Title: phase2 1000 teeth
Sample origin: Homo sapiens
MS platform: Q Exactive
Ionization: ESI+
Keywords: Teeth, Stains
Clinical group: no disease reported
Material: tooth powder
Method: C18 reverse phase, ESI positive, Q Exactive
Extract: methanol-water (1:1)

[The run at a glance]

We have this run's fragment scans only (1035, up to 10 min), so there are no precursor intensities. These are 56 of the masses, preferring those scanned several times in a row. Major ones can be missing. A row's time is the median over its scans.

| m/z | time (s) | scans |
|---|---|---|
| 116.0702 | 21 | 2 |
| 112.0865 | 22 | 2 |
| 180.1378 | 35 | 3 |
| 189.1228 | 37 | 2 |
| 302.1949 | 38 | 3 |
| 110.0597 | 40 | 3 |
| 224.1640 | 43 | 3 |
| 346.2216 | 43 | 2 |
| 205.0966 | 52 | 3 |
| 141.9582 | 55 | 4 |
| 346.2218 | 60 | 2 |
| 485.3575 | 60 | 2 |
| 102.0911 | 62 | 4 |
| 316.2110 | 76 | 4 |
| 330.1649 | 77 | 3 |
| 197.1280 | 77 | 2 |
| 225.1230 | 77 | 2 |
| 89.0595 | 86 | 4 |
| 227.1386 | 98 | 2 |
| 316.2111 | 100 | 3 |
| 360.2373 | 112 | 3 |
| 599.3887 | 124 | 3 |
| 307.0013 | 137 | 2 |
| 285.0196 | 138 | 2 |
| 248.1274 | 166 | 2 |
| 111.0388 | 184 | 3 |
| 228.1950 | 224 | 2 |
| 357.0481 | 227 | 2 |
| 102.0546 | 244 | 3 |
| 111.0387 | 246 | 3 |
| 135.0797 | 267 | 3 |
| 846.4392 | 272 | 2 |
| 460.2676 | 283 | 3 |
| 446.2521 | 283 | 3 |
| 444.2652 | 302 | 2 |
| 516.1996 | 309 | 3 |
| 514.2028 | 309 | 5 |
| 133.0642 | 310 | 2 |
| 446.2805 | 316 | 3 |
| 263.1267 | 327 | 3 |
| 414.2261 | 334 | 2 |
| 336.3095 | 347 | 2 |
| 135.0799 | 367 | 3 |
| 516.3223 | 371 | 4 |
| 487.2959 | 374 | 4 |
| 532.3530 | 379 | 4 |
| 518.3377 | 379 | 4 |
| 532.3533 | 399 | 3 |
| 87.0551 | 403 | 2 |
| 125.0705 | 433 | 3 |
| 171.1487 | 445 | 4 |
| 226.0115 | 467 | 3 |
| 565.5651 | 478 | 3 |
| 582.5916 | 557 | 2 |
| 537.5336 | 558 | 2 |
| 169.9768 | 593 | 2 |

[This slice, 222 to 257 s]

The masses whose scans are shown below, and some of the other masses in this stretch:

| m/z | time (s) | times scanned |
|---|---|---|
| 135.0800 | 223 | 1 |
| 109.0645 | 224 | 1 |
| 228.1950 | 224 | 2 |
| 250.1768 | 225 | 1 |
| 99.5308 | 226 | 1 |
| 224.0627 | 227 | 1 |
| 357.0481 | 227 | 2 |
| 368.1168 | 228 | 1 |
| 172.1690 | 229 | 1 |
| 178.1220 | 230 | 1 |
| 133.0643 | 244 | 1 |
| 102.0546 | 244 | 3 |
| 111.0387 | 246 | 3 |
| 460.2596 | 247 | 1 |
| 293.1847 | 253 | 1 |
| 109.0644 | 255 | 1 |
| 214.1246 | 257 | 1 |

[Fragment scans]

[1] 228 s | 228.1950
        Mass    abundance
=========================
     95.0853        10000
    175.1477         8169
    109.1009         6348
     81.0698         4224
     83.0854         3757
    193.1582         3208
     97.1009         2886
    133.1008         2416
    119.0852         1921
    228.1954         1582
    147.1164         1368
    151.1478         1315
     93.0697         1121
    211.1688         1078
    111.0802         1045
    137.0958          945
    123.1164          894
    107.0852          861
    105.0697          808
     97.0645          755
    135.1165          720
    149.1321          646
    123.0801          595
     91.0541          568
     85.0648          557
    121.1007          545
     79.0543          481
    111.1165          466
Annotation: Ion formula C13H26NO2+; adduct and structure open. Estimated probability 1.00.
Peaks: m/z 228.1954 C13H26NO2+ precursor | m/z 211.1688 C13H23O2+ (NH3 lost) | m/z 193.1582 C13H21O+ (H2O + NH3 lost) | m/z 175.1477 C13H19+ (2 H2O + NH3 lost) | m/z 151.1478 C11H19+ (C2H7NO2 lost) | m/z 149.1321 C11H17+ | m/z 147.1164 C11H15+ | m/z 135.1165 C10H15+ | m/z 133.1008 C10H13+ | m/z 123.1164 C9H15+ | m/z 123.0801 C8H11O+ | m/z 121.1007 C9H13+ | m/z 119.0852 C9H11+ | m/z 111.1165 C8H15+ | m/z 111.0802 C7H11O+ | m/z 109.1009 C8H13+ | m/z 107.0852 C8H11+ | m/z 105.0697 C8H9+ | m/z 97.1009 C7H13+ | m/z 97.0645 C6H9O+ | m/z 95.0853 C7H11+ | m/z 93.0697 C7H9+ | m/z 91.0541 C7H7+ | m/z 85.0648 C5H9O+ | m/z 83.0854 C6H11+ | m/z 81.0698 C6H9+ | m/z 79.0543 C6H7+

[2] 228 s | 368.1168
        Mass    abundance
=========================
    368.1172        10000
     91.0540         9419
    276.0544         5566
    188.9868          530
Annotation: Ion C19H24Cl2NO2+, likely [M]+ of C19H24Cl2NO2; structure open. Estimated probability 0.90. Likely class: Benzene and substituted derivatives.
Peaks: m/z 368.1172 C19H24Cl2NO2+ precursor | m/z 276.0544 C12H16Cl2NO2+ (C7H8 lost) | m/z 188.9868 C8H7Cl2O+ | m/z 91.0540 C7H7+
Candidates for C19H24Cl2NO2 [M]+, with the chance of each: 22% C[N+](C)(CCOCCOc1ccc(Cl)cc1Cl)Cc1ccccc1 (in silico) | 78% none of these

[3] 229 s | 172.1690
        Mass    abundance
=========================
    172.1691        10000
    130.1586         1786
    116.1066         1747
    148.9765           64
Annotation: Ion C10H22NO+, likely [M+H]+ of C10H21NO; structure open. Estimated probability 0.98. Likely class: Carboxylic acids and derivatives.
Peaks: m/z 172.1691 C10H22NO+ precursor | m/z 130.1586 C8H20N+ (C2H2O lost) | m/z 116.1066 C6H14NO+ (C4H8 lost)
Candidates for C10H21NO [M+H]+, with the chance of each: 17% N,N-Dibutylacetamide, CCCCN(CCCC)C(C)=O | 83% none of these

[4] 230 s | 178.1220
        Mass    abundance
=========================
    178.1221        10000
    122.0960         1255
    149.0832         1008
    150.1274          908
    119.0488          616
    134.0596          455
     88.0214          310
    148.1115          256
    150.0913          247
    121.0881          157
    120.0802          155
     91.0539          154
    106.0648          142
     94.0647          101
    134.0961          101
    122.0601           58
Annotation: [M+H]+ of 4-(Diethylamino)benzaldehyde (C11H15NO); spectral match. CCN(CC)c1ccc(C=O)cc1.
Peaks: m/z 178.1221 C11H16NO+ precursor | m/z 150.1274 C10H16N+ (CO lost) | m/z 150.0913 C9H12NO+ (C2H4 lost) | m/z 149.0832 C9H11NO+• | m/z 148.1115 C10H14N+ (CH2O lost) | m/z 134.0961 C9H12N+ (C2H4O lost) | m/z 134.0596 C8H8NO+ (C3H8 lost) | m/z 122.0960 C8H12N+ (C3H4O lost) | m/z 121.0881 C8H11N+• | m/z 106.0648 C7H8N+ (C4H8O lost) | m/z 94.0647 C6H8N+ (C5H8O lost)

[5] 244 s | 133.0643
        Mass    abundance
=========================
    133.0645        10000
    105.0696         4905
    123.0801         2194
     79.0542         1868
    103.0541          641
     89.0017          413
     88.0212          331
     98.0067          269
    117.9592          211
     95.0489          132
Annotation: Ion formula C9H9O+; adduct and structure open. Estimated probability 1.00.
Peaks: m/z 133.0645 C9H9O+ precursor | m/z 105.0696 C8H9+ (CO lost) | m/z 103.0541 C8H7+ (CH2O lost) | m/z 79.0542 C6H7+ (C3H2O lost)

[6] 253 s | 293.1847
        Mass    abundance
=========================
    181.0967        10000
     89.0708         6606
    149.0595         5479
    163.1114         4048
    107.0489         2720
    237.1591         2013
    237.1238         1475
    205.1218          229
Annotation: Ion C16H25N2O3+, likely [M+H]+ of C16H24N2O3; structure open. Estimated probability 0.94.
Peaks: m/z 237.1591 C13H21N2O2+ (C3H4O lost) | m/z 237.1238 C12H17N2O3+ (C4H8 lost) | m/z 181.0967 C9H13N2O2+ | m/z 163.1114 C11H15O+ | m/z 149.0595 C9H9O2+ | m/z 107.0489 C7H7O+ | m/z 89.0708 C3H9N2O+
Candidates for C16H24N2O3 [M+H]+, with the chance of each: 19% CCC(=O)NNC(=O)CCc1ccc(O)c(C(C)(C)C)c1 (in silico) | 81% none of these

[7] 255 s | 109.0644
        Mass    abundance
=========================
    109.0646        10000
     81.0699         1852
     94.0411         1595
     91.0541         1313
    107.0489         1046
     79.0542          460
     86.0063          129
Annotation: Ion C7H9O+, likely [M+H]+ of C7H8O; structure open. Estimated probability 1.00.
Peaks: m/z 109.0646 C7H9O+ precursor | m/z 94.0411 C6H6O+• | m/z 91.0541 C7H7+ (H2O lost) | m/z 81.0699 C6H9+ (CO lost) | m/z 79.0542 C6H7+ (CH2O lost)
Candidates for C7H8O [M+H]+, with the chance of each: 33% O-Cresol, Cc1ccccc1O | 6% p-cresol, Cc1ccc(O)cc1 | 4% Cc1cccc(O)c1 | 57% none of these

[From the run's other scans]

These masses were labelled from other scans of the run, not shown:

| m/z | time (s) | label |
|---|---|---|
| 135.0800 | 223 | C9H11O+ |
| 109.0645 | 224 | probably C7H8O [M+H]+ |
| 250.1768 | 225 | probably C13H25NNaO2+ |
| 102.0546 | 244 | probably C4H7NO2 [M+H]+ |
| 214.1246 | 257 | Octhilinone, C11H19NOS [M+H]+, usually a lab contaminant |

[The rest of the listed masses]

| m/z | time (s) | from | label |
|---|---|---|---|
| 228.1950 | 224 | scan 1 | C13H26NO2+ |
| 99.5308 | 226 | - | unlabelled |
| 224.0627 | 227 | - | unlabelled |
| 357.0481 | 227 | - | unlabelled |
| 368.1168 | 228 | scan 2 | probably C19H24Cl2NO2 [M]+ |
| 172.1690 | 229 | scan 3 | probably C10H21NO [M+H]+ |
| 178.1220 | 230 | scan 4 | putatively 4-(Diethylamino)benzaldehyde, C11H15NO [M+H]+ |
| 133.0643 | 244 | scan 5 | C9H9O+ |
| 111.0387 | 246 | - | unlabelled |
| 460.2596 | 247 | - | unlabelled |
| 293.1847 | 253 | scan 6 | probably C16H24N2O3 [M+H]+ |
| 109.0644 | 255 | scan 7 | probably C7H8O [M+H]+ |